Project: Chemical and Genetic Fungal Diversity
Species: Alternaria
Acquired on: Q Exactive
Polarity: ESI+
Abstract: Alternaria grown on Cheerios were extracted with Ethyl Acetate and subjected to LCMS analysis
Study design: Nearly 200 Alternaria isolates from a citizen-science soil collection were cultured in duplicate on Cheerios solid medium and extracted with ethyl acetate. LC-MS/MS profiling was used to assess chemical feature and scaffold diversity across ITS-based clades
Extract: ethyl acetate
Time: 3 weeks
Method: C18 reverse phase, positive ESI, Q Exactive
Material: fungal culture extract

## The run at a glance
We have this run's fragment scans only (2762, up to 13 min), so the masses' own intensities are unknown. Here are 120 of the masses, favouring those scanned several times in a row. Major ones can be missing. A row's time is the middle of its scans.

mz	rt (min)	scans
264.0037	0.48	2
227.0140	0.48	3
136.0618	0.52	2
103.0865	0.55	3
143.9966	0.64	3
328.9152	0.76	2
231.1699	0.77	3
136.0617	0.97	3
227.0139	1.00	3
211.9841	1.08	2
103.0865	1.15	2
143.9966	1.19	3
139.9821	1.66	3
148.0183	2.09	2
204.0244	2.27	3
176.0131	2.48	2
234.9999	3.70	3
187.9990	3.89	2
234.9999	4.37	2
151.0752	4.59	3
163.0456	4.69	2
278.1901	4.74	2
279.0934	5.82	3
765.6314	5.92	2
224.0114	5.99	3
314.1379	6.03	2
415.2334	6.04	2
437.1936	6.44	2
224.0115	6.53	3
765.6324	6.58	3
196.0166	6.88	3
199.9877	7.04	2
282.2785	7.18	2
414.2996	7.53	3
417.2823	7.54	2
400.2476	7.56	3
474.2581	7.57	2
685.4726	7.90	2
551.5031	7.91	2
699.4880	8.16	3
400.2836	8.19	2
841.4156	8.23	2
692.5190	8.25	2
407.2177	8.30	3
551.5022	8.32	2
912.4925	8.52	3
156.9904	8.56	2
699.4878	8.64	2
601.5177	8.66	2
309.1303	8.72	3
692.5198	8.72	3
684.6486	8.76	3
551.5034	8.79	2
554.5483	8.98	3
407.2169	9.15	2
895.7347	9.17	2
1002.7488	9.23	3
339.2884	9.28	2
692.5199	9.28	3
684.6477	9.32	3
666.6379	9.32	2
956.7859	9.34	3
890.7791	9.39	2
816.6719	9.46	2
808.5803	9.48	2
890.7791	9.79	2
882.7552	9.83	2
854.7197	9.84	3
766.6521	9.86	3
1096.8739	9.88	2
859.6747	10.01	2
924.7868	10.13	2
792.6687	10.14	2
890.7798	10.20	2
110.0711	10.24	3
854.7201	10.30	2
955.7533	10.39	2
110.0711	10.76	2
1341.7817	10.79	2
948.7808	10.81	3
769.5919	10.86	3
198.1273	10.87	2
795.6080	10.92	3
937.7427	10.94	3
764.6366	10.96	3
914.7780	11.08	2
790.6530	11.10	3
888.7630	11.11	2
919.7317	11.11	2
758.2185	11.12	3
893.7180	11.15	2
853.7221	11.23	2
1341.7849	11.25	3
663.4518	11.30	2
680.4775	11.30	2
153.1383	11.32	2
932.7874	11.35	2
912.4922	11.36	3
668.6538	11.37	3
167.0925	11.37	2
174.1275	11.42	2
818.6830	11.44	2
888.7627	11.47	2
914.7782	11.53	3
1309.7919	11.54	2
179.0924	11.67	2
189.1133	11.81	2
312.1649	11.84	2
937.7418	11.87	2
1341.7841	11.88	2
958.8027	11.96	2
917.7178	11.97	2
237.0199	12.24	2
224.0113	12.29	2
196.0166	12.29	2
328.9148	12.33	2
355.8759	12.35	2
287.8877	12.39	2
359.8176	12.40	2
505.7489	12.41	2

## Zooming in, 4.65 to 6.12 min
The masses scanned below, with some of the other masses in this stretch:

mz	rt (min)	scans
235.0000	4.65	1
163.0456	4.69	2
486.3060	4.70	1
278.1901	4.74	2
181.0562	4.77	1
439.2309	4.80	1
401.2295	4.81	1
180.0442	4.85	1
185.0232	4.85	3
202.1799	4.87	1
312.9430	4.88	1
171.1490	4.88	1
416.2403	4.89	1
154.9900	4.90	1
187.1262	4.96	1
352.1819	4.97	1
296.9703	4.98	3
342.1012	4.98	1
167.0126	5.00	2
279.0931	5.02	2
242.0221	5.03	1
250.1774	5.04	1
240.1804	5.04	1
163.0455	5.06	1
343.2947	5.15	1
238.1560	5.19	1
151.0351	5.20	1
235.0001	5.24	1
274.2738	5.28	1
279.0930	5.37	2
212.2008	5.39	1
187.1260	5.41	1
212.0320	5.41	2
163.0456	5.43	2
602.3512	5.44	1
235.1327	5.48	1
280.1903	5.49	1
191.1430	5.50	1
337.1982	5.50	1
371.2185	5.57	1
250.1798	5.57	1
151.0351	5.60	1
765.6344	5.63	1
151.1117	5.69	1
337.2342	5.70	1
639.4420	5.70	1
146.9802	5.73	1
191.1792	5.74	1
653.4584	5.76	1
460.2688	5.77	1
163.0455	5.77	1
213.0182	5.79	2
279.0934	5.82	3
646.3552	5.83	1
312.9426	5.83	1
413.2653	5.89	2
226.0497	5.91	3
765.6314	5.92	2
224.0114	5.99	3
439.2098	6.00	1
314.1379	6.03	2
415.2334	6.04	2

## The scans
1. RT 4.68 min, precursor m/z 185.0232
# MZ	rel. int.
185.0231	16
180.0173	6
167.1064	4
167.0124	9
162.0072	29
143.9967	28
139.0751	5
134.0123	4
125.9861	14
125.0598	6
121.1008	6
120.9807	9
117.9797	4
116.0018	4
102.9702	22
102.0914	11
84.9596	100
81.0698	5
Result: Probably not a sample metabolite as such: calcium adduct ion, CaC5H9N2O3+.

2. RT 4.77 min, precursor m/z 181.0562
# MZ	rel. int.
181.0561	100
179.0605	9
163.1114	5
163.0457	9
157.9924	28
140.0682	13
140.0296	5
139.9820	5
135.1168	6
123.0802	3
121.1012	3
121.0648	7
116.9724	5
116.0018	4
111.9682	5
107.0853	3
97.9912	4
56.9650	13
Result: Precursor loses H2O to 163.0457. Fragments with one fitting formula: 121.0648 C8H9O+, 107.0853 C8H11+. No confident formula. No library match.

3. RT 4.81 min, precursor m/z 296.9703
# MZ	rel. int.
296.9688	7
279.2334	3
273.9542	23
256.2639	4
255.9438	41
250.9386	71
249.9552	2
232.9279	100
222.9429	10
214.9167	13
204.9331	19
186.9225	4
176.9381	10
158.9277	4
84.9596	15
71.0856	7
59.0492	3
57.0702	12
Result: Likely inorganic or metal-containing ion.

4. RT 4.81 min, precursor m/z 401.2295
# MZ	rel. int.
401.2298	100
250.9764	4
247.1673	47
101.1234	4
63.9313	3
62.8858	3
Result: Best ion formula, uncertain: C22H34NaO5+.
Fragment ions: 401.2298 C22H34NaO5+ (precursor) | 247.1673 C14H24NaO2+ (C8H10O3 lost)

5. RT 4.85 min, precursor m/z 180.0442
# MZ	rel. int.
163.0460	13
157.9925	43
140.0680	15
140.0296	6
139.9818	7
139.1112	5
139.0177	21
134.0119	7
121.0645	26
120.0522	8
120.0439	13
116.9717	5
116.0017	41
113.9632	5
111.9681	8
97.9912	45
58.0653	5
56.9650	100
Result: Probably not a sample metabolite as such: calcium adduct ion, CaC6H10N3O+. This scan alone may not settle the call.

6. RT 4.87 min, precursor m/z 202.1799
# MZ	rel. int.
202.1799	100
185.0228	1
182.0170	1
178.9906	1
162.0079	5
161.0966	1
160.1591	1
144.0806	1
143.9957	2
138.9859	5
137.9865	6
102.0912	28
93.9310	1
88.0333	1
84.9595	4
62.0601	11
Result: Tentatively 4-Hydroxy-1-(2-hydroxyethyl)-2,2,6,6-tetramethylpiperidine, CC1(C)CC(O)CC(C)(C)N1CCO (C11H23NO2, [M+H]+).
Ranked candidates for C11H23NO2 [M+H]+: 4-Hydroxy-1-(2-hydroxyethyl)-2,2,6,6-tetramethylpiperidine, CC1(C)CC(O)CC(C)(C)N1CCO 0.52 | 1-hydroxy-2,2,6-trimethyl-6-propylpiperidin-4-ol, CCCC1(C)CC(O)CC(C)(C)N1O 0.06 | 1-(2-hydroxyethyl)-2,2,5,5-tetramethylpiperidin-4-ol, CC1(C)CN(CCO)C(C)(C)CC1O 0.06 | 1-(methoxymethyl)-2,2,6,6-tetramethylpiperidin-4-ol, COCN1C(C)(C)CC(O)CC1(C)C 0.03 | none of these 0.33
Fragment ions: 202.1799 C11H24NO2+ (precursor) | 102.0912 C5H12NO+ (C6H12O lost) | 62.0601 C2H8NO+ (C9H16O lost)

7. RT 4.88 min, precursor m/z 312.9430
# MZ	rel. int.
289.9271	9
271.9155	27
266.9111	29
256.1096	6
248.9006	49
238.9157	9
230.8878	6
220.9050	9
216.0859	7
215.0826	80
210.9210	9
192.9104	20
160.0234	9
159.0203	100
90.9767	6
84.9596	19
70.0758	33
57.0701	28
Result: Likely inorganic or metal-containing ion. This scan alone may not settle the call.

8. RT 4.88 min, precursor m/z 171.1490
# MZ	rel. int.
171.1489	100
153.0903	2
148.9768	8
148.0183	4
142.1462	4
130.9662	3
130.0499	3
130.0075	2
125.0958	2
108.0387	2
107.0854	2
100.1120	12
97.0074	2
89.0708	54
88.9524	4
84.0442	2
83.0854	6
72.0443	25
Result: Tentatively 3-Cyclohexyl-1,1-dimethylurea, CN(C)C(=O)NC1CCCCC1 (C9H18N2O, [M+H]+).
Ranked candidates for C9H18N2O [M+H]+: 3-Cyclohexyl-1,1-dimethylurea, CN(C)C(=O)NC1CCCCC1 0.52 | none of these 0.48
Fragment ions: 171.1489 C9H19N2O+ (precursor) | 100.1120 C6H14N+ (C3H5NO lost) | 89.0708 C3H9N2O+ (C6H10 lost) | 84.0442 C4H6NO+ (C5H13N lost) | 83.0854 C6H11+ (C3H8N2O lost) | 72.0443 C3H6NO+ (C6H13N lost)

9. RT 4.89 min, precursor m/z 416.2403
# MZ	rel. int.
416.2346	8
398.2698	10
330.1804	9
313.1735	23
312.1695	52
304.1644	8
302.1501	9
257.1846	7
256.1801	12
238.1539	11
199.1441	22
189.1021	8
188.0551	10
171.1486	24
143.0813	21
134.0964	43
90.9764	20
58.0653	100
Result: The ion is C24H34NO5+. This scan alone may not settle the call.

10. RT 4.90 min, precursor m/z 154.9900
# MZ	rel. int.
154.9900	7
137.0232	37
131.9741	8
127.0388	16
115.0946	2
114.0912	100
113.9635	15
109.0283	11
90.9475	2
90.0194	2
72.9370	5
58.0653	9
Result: Probably not a sample metabolite as such: iron adduct ion, FeC4H7N2O+. This scan alone may not settle the call.

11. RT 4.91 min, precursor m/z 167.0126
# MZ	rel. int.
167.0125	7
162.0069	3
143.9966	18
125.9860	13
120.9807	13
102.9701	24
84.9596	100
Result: Likely inorganic or metal-containing ion.

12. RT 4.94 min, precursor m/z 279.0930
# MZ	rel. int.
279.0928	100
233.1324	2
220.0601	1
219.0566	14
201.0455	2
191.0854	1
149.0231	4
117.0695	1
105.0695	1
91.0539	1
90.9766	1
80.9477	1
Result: Best ion formula, uncertain: C18H16OP+.

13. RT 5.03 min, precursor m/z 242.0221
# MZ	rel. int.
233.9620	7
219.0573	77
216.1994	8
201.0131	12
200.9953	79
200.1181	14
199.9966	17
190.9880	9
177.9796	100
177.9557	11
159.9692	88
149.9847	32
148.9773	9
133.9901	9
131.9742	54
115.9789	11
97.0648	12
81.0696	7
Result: No confident formula. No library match.

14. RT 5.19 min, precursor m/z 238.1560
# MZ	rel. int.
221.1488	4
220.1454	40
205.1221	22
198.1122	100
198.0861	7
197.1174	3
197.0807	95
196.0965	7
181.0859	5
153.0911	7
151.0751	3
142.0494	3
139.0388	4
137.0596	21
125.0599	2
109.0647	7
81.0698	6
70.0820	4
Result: Precursor loses H2O to 220.1454. Fragments with one fitting formula: 153.0911 C9H13O2+, 109.0647 C7H9O+, 81.0698 C6H9+. No confident formula. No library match.

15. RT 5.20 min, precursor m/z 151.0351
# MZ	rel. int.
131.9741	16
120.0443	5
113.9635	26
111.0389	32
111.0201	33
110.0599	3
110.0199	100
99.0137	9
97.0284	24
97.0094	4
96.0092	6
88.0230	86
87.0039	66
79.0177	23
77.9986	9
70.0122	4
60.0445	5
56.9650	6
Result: Fragments with one fitting formula: 97.0284 C5H5O2+. No confident formula. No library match.

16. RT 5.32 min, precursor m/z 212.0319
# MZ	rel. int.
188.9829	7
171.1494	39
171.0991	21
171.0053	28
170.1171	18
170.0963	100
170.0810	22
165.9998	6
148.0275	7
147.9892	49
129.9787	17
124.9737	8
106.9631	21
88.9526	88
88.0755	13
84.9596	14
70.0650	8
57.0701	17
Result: Fragments with one fitting formula: 88.0755 C4H10NO+, 70.0650 C4H8N+, 57.0701 C4H9+. No confident formula. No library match.

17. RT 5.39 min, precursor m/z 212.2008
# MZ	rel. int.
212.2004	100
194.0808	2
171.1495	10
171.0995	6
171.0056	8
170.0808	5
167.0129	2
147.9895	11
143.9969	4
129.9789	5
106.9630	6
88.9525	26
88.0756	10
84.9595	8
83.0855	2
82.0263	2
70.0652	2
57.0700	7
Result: Best ion formula, uncertain: C13H26NO+. The call may need more than this one scan.

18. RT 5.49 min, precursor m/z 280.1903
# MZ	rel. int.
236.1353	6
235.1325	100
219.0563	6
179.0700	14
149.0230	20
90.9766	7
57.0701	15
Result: C16H26NO3+; most likely C16H22O3 as [M+NH4]+. No structure assigned.
Fragment ions: 235.1325 C14H19O3+ (C2H7N lost) | 179.0700 C10H11O3+ (C6H15N lost) | 149.0230 C8H5O3+ | 57.0701 C4H9+

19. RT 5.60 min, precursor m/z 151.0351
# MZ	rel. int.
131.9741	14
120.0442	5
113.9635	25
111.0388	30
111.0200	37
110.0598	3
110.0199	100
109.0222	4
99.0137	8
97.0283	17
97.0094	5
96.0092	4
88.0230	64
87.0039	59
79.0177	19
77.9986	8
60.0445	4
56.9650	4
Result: Fragments with one fitting formula: 97.0283 C5H5O2+. No confident formula. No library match.

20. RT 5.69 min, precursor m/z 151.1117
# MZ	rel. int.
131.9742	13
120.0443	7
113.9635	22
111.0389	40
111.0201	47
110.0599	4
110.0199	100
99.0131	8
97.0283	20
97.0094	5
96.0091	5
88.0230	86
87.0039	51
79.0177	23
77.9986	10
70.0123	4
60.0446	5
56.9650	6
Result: Fragments with one fitting formula: 79.0177 C5H3O+. No confident formula. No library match.

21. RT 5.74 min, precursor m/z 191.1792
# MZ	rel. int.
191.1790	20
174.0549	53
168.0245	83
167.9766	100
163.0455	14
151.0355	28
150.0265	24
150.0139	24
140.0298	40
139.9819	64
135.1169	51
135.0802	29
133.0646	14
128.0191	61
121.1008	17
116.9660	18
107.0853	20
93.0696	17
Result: Best ion formula, uncertain: C14H23+.

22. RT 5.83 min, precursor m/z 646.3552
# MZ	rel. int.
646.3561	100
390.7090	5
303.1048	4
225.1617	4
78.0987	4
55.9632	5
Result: Best ion formula, uncertain: C31H53KN5O7+. This ion alone may not settle the call.

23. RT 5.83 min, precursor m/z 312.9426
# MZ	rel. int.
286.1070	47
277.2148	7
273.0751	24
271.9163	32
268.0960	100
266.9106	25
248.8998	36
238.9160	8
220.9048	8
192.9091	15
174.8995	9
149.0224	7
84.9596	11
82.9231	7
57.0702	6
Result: Likely inorganic or metal-containing ion.

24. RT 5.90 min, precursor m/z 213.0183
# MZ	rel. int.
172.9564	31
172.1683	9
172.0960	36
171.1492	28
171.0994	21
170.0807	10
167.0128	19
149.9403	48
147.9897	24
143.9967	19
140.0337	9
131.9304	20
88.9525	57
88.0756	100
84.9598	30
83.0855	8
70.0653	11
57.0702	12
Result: Precursor loses CH2O2 to 167.0128. Fragments with one fitting formula: 140.0337 C6H6NO3+. No confident formula. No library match.

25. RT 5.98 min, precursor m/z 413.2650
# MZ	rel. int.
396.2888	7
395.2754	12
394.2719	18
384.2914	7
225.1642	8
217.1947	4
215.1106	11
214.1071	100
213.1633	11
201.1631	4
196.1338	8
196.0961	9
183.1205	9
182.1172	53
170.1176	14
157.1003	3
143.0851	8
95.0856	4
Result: Best ion formula, uncertain: C24H38NaO4+. This ion alone may not settle the call. Much of the strong signal is not assigned to this ion.

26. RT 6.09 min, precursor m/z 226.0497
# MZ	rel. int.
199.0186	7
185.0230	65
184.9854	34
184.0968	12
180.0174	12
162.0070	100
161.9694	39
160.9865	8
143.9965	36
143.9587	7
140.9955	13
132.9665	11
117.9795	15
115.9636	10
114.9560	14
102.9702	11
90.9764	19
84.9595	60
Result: Probably not a sample metabolite as such: calcium adduct ion, CaC7H12N3O3+.

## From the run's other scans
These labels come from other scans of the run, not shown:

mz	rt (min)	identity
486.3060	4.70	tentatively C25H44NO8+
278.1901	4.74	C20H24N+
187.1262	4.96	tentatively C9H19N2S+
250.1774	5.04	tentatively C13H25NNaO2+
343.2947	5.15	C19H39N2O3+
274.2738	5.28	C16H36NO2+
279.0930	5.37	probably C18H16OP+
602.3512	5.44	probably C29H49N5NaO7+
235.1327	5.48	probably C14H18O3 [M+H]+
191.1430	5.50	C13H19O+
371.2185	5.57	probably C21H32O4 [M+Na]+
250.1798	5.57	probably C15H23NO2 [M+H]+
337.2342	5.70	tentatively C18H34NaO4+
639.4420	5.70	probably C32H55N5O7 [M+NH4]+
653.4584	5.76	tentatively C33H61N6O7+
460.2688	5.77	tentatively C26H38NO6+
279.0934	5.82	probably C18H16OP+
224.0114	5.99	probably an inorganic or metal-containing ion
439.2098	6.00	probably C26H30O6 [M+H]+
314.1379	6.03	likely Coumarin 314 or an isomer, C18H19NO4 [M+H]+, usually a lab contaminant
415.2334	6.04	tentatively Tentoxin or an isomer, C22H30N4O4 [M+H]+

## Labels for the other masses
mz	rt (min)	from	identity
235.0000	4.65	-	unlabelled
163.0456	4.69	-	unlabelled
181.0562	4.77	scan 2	unlabelled
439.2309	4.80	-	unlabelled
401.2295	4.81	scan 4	tentatively C22H34NaO5+
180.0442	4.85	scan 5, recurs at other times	probably a calcium adduct ion (perhaps background, or a peak's tail)
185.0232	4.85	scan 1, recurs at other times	probably a calcium adduct ion (perhaps background, or a peak's tail)
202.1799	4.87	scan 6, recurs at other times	tentatively 4-Hydroxy-1-(2-hydroxyethyl)-2,2,6,6-tetramethylpiperidine, C11H23NO2 [M+H]+, usually a lab contaminant (perhaps background, or a peak's tail)
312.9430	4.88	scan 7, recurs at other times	probably an inorganic or metal-containing ion (perhaps background, or a peak's tail)
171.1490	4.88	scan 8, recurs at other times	tentatively 3-Cyclohexyl-1,1-dimethylurea, C9H18N2O [M+H]+ (perhaps background, or a peak's tail)
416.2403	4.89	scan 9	probably C24H34NO5+
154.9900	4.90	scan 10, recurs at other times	probably an iron adduct ion (perhaps background, or a peak's tail)
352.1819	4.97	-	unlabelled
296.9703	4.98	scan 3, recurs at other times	probably an inorganic or metal-containing ion (perhaps background, or a peak's tail)
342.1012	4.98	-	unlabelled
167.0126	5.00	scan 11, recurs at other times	probably an inorganic or metal-containing ion (perhaps background, or a peak's tail)
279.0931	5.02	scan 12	tentatively C18H16OP+
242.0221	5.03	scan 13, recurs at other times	unlabelled (perhaps background, or a peak's tail)
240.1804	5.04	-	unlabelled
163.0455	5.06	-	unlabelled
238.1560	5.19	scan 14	unlabelled
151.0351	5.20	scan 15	unlabelled
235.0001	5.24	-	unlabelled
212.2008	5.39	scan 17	tentatively C13H26NO+
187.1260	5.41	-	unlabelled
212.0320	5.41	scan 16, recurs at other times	unlabelled (perhaps background, or a peak's tail)
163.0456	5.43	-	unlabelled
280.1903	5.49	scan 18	probably C16H22O3 [M+NH4]+
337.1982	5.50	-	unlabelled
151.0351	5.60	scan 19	unlabelled
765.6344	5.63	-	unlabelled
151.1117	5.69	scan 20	unlabelled
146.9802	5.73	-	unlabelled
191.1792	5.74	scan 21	tentatively C14H23+
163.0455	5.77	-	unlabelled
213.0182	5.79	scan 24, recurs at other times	unlabelled (perhaps background, or a peak's tail)
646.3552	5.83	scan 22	tentatively C31H53KN5O7+
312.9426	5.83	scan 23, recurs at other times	probably an inorganic or metal-containing ion (perhaps background, or a peak's tail)
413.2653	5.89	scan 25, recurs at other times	tentatively C24H38NaO4+ (the spectrum may be mixed) (perhaps background, or a peak's tail)
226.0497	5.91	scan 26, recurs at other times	probably a calcium adduct ion (perhaps background, or a peak's tail)
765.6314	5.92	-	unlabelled